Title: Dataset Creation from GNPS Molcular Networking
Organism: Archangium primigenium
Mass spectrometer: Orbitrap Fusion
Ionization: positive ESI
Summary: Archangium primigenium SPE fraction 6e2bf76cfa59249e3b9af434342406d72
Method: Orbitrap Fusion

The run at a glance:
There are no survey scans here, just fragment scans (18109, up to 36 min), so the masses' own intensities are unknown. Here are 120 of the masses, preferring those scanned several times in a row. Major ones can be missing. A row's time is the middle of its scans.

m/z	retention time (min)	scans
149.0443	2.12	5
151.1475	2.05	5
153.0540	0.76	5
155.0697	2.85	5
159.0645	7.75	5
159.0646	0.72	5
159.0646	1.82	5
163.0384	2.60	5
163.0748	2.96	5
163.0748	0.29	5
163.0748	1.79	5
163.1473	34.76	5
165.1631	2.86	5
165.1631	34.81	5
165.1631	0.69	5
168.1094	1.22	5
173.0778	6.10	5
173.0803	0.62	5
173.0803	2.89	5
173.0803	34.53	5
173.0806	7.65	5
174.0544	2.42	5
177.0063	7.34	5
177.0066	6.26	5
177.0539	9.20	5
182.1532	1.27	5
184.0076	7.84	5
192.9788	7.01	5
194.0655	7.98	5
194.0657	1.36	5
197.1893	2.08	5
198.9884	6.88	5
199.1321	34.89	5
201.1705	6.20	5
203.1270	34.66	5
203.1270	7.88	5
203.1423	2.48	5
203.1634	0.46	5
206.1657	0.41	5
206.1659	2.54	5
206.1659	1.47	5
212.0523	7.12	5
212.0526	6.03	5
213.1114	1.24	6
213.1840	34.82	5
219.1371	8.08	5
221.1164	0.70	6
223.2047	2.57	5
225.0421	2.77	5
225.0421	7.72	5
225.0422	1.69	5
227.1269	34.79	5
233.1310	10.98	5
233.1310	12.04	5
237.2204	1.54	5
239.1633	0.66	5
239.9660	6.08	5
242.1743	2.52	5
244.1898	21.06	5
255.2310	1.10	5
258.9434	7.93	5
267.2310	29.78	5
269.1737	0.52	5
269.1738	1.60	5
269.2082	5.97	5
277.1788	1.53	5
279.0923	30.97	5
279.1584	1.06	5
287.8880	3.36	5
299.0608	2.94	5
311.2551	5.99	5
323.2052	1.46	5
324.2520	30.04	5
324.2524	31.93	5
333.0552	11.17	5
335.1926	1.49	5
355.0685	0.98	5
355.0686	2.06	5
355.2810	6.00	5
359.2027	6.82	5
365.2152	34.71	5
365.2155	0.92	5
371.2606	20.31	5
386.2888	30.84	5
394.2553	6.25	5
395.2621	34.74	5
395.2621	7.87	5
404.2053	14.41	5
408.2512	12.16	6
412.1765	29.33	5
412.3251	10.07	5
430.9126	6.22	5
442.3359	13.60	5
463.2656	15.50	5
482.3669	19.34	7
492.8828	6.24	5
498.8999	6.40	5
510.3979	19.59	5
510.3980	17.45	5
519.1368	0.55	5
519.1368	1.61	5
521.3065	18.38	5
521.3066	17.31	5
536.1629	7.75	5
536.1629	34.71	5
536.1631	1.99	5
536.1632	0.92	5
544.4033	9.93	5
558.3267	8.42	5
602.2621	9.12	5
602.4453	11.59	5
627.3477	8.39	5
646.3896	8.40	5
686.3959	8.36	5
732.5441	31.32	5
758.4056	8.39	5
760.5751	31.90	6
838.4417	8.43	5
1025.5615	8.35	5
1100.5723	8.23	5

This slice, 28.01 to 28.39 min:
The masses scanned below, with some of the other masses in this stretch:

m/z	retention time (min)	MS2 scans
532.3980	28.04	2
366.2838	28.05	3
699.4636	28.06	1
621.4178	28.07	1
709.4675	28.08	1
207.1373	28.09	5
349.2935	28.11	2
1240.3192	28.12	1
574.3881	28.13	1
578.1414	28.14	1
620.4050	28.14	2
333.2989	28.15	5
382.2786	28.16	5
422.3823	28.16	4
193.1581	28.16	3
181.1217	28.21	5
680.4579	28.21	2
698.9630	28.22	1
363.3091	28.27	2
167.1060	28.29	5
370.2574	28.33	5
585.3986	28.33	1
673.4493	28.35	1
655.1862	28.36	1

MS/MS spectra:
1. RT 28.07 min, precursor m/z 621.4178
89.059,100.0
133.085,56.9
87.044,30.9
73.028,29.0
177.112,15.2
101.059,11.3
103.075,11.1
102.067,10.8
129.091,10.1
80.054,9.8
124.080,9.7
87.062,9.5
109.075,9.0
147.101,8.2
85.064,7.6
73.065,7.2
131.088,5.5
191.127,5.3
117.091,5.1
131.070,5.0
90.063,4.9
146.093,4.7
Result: Tentative formulas, best first: C32H61O11+ 0.51. Top candidate: [M+H]+ of C32H60O11. Under C32H61O11+: assigned ions: 191.127 C9H19O4+, 177.112 C8H17O4+, 147.101 C7H15O3+, 131.070 C6H11O3+, 129.091 C7H13O2+, 117.091 C6H13O2+, 103.075 C5H11O2+, 101.059 C5H9O2+, 89.059 C4H9O2+, 87.044 C4H7O2+, 85.064 C5H9O+, 73.065 C4H9O+, 73.028 C3H5O2+.

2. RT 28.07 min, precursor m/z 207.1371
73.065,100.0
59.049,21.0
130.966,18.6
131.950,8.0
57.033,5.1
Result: Tentative composition C13H19O2+.
Fragment ions: m/z 57.033 C3H5O+; m/z 59.049 C3H7O+; m/z 73.065 C4H9O+

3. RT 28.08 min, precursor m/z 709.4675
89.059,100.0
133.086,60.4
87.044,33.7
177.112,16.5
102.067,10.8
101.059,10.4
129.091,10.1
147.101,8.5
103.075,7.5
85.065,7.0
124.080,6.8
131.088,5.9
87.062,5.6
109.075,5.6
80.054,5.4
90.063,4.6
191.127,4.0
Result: By mass alone: 147.101 C7H15O3+, 129.091 C7H13O2+, 103.075 C5H11O2+, 101.059 C5H9O2+, 89.059 C4H9O2+, 87.044 C4H7O2+, 85.065 C5H9O+. Often a marker: 89.059 (polyethylene glycol unit); isomers are possible.

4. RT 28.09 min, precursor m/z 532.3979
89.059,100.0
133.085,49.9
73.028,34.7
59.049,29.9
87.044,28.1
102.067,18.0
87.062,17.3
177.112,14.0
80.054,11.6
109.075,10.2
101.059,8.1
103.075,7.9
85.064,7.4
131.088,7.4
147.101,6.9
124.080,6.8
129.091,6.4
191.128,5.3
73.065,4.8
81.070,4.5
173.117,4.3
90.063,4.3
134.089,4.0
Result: By mass alone: 147.101 C7H15O3+, 129.091 C7H13O2+, 103.075 C5H11O2+, 101.059 C5H9O2+, 89.059 C4H9O2+, 87.044 C4H7O2+, 85.064 C5H9O+, 73.028 C3H5O2+, 59.049 C3H7O+. Often a marker: 89.059 (polyethylene glycol unit); isomers are possible.

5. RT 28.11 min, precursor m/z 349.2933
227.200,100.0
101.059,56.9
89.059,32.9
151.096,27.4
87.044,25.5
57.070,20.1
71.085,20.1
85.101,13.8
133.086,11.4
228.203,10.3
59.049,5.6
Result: Tentative composition C19H41O5+.
Fragment ions: m/z 57.070 C4H9+; m/z 59.049 C3H7O+; m/z 71.085 C5H11+; m/z 85.101 C6H13+; m/z 87.044 C4H7O2+; m/z 101.059 C5H9O2+; m/z 151.096 C6H15O4+

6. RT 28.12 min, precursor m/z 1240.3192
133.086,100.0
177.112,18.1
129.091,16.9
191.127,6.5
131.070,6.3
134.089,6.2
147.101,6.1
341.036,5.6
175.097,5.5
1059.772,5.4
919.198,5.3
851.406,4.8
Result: By mass alone: 147.101 C7H15O3+, 131.070 C6H11O3+, 129.091 C7H13O2+.

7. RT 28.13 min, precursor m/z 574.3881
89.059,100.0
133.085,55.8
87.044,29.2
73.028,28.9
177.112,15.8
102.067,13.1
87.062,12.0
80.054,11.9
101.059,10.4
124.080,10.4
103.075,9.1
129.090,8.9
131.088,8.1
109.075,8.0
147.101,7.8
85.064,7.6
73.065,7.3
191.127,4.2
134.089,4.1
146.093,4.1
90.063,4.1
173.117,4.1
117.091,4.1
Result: By mass alone: 147.101 C7H15O3+, 129.090 C7H13O2+, 103.075 C5H11O2+, 101.059 C5H9O2+, 89.059 C4H9O2+, 87.044 C4H7O2+, 85.064 C5H9O+, 73.065 C4H9O+, 73.028 C3H5O2+. Often a marker: 89.059 (polyethylene glycol unit); isomers are possible.

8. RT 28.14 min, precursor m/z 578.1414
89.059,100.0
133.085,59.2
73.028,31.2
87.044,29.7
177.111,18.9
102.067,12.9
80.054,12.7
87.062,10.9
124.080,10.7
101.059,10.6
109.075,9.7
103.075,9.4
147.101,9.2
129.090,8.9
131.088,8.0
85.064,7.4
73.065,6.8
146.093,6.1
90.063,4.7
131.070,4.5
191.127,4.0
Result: Tentative formulas, best first: C25H28N3O11S+ 0.14. By mass alone: 147.101 C7H15O3+, 129.090 C7H13O2+, 103.075 C5H11O2+, 101.059 C5H9O2+, 89.059 C4H9O2+, 87.044 C4H7O2+, 85.064 C5H9O+, 73.065 C4H9O+, 73.028 C3H5O2+. Often a marker: 89.059 (polyethylene glycol unit); isomers are possible.

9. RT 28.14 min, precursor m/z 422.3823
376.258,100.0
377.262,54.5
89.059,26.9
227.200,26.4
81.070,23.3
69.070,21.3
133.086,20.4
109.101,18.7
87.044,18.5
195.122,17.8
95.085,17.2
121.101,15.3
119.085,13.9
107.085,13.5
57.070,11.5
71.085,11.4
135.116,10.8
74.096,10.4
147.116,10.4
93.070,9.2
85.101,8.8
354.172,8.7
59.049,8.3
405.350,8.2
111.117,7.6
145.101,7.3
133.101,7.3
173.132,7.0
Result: Tentative composition C23H52NO5+.
Possible structures for C23H48O5 [M+NH4]+ (probability): 2-[2-[2-(2-pentadecoxyethoxy)ethoxy]ethoxy]ethanol, CCCCCCCCCCCCCCCOCCOCCOCCOCCO, p=16%; something else, p=84%
Fragment ions: m/z 57.070 C4H9+; m/z 59.049 C3H7O+; m/z 69.070 C5H9+; m/z 71.085 C5H11+; m/z 81.070 C6H9+; m/z 85.101 C6H13+; m/z 87.044 C4H7O2+; m/z 93.070 C7H9+; m/z 95.085 C7H11+; m/z 107.085 C8H11+; m/z 109.101 C8H13+; m/z 111.117 C8H15+; m/z 119.085 C9H11+; m/z 121.101 C9H13+; m/z 135.116 C10H15+; m/z 145.101 C11H13+; m/z 147.116 C11H15+; m/z 173.132 C13H17+; m/z 195.122 C8H19O5+; m/z 227.200 C14H27O2+

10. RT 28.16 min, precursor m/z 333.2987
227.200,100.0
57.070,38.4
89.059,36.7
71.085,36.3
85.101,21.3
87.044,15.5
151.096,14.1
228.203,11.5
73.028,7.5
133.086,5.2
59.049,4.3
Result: Ion formula C19H41O4+; adduct and structure open.
Fragment ions: m/z 57.070 C4H9+; m/z 59.049 C3H7O+; m/z 71.085 C5H11+; m/z 73.028 C3H5O2+; m/z 85.101 C6H13+; m/z 87.044 C4H7O2+; m/z 151.096 C6H15O4+

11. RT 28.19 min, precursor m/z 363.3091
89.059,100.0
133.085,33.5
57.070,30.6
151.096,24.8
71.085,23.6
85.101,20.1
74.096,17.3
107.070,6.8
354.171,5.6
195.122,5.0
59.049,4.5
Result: [M+H]+ of C20H42O5; a weak lead is 2-[2-[2-[2-(5-methylundecoxy)ethoxy]ethoxy]ethoxy]ethanol, CCCCCCC(C)CCCCOCCOCCOCCOCCO or something close to it. Likely class: Organooxygen compounds.
Fragment ions: m/z 57.070 C4H9+; m/z 59.049 C3H7O+; m/z 71.085 C5H11+; m/z 85.101 C6H13+; m/z 107.070 C4H11O3+; m/z 151.096 C6H15O4+; m/z 195.122 C8H19O5+

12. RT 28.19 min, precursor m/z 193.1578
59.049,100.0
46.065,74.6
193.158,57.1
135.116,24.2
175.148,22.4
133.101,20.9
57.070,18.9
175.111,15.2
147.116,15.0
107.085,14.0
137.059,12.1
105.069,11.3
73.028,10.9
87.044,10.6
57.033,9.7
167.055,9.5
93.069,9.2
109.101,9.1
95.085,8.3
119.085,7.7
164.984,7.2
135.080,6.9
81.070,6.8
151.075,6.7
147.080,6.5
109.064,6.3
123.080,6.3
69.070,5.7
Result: Likely formula C13H20O ([M+H]+, ion C13H21O+).
Fragment ions: m/z 57.033 C3H5O+; m/z 57.070 C4H9+; m/z 59.049 C3H7O+; m/z 69.070 C5H9+; m/z 81.070 C6H9+; m/z 93.069 C7H9+; m/z 95.085 C7H11+ (loss of C6H10O); m/z 105.069 C8H9+ (loss of C5H12O); m/z 107.085 C8H11+ (loss of C5H10O); m/z 109.064 C7H9O+ (loss of C6H12); m/z 109.101 C8H13+ (loss of C5H8O); m/z 119.085 C9H11+ (loss of C4H10O); m/z 123.080 C8H11O+ (loss of C5H10); m/z 135.080 C9H11O+ (loss of C4H10); m/z 135.116 C10H15+ (loss of C3H6O); m/z 147.116 C11H15+ (loss of C2H6O); m/z 175.148 C13H19+ (loss of H2O); m/z 193.158 precursor

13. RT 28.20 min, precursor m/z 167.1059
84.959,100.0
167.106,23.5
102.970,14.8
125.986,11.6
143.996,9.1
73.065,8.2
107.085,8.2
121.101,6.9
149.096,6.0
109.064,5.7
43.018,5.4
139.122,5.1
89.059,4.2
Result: Tentative composition C10H15O2+. Much of the strong signal is not assigned to this ion.

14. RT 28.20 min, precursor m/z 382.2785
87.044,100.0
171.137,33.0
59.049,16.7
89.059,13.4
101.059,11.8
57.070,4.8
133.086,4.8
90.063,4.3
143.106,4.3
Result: Likely formula C18H36O7 ([M+NH4]+, ion C18H40NO7+).
Fragment ions: m/z 57.070 C4H9+; m/z 59.049 C3H7O+; m/z 87.044 C4H7O2+; m/z 89.059 C4H9O2+; m/z 101.059 C5H9O2+; m/z 143.106 C8H15O2+; m/z 171.137 C10H19O2+

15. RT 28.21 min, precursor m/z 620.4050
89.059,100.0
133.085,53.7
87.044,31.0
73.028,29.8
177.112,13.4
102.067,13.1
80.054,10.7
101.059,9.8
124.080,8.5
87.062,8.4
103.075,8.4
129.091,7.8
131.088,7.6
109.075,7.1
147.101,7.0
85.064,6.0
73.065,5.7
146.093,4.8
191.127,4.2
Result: By mass alone: 147.101 C7H15O3+, 129.091 C7H13O2+, 103.075 C5H11O2+, 101.059 C5H9O2+, 89.059 C4H9O2+, 87.044 C4H7O2+, 85.064 C5H9O+, 73.065 C4H9O+, 73.028 C3H5O2+. Often a marker: 89.059 (polyethylene glycol unit); isomers are possible.

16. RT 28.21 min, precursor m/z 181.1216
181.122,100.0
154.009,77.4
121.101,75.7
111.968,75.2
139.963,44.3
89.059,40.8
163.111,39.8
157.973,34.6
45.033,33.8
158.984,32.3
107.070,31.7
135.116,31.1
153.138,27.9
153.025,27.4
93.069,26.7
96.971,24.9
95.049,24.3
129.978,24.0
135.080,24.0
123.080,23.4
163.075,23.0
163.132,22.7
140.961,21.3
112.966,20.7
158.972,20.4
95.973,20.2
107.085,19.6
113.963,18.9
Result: Likely formula C11H16O2 ([M+H]+, ion C11H17O2+).

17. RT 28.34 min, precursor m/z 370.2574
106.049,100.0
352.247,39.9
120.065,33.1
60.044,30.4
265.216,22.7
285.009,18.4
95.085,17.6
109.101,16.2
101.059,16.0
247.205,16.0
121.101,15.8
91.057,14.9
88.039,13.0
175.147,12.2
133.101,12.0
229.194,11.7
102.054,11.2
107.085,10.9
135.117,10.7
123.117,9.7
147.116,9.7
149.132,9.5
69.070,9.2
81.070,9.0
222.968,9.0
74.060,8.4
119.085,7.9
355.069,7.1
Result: Likely formula C20H35NO5 ([M+H]+, ion C20H36NO5+). Likely class: Carboxylic acids and derivatives.
Fragment ions: m/z 60.044 C2H6NO+; m/z 69.070 C5H9+; m/z 74.060 C3H8NO+; m/z 81.070 C6H9+; m/z 88.039 C3H6NO2+; m/z 95.085 C7H11+; m/z 101.059 C5H9O2+; m/z 102.054 C4H8NO2+; m/z 106.049 C3H8NO3+; m/z 107.085 C8H11+; m/z 109.101 C8H13+; m/z 119.085 C9H11+; m/z 120.065 C4H10NO3+; m/z 121.101 C9H13+; m/z 123.117 C9H15+; m/z 135.117 C10H15+; m/z 147.116 C11H15+; m/z 149.132 C11H17+; m/z 175.147 C13H19+; m/z 229.194 C17H25+; m/z 247.205 C17H27O+; m/z 265.216 C17H29O2+; m/z 352.247 C20H34NO4+ (loss of H2O)

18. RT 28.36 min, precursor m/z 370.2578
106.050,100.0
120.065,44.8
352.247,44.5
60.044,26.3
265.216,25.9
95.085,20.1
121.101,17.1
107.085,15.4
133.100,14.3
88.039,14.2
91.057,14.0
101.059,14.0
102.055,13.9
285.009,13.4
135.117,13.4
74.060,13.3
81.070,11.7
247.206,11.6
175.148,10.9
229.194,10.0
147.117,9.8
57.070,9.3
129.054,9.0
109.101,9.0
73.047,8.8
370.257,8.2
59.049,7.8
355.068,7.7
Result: Likely formula C20H35NO5 ([M+H]+, ion C20H36NO5+).
Fragment ions: m/z 57.070 C4H9+; m/z 59.049 C3H7O+; m/z 60.044 C2H6NO+; m/z 74.060 C3H8NO+; m/z 81.070 C6H9+; m/z 88.039 C3H6NO2+; m/z 95.085 C7H11+; m/z 101.059 C5H9O2+; m/z 102.055 C4H8NO2+; m/z 106.050 C3H8NO3+; m/z 107.085 C8H11+; m/z 109.101 C8H13+; m/z 120.065 C4H10NO3+; m/z 121.101 C9H13+; m/z 129.054 C6H9O3+; m/z 135.117 C10H15+; m/z 147.117 C11H15+; m/z 175.148 C13H19+; m/z 229.194 C17H25+; m/z 247.206 C17H27O+; m/z 265.216 C17H29O2+; m/z 352.247 C20H34NO4+ (loss of H2O); m/z 370.257 precursor

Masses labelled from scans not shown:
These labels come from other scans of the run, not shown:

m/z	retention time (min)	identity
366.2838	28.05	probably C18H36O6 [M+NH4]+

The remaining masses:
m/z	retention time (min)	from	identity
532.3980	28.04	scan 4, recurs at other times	unknown (perhaps background, or a peak's tail)
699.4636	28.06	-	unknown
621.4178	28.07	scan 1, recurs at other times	unknown (perhaps background, or a peak's tail)
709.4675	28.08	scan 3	unknown
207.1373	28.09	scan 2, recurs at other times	tentatively C13H19O2+ (perhaps background, or a peak's tail)
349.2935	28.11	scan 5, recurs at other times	tentatively C19H41O5+ (perhaps background, or a peak's tail)
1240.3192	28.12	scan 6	unknown
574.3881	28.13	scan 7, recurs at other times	unknown (perhaps background, or a peak's tail)
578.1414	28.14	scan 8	unknown
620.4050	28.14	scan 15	unknown
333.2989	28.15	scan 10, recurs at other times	C19H41O4+ (perhaps background, or a peak's tail)
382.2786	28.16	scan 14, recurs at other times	probably C18H36O7 [M+NH4]+ (perhaps background, or a peak's tail)
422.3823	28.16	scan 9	tentatively C23H52NO5+
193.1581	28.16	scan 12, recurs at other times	probably C13H20O [M+H]+ (perhaps background, or a peak's tail)
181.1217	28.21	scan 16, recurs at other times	probably C11H16O2 [M+H]+ (perhaps background, or a peak's tail)
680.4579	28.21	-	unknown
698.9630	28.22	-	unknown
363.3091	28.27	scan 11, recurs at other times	tentatively 2-[2-[2-[2-(5-methylundecoxy)ethoxy]ethoxy]ethoxy]ethanol or an isomer, C20H42O5 [M+H]+, usually a lab contaminant (perhaps background, or a peak's tail)
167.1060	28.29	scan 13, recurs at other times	tentatively C10H15O2+ (the spectrum may be mixed) (perhaps background, or a peak's tail)
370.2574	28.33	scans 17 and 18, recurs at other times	probably C20H35NO5 [M+H]+ (perhaps background, or a peak's tail)
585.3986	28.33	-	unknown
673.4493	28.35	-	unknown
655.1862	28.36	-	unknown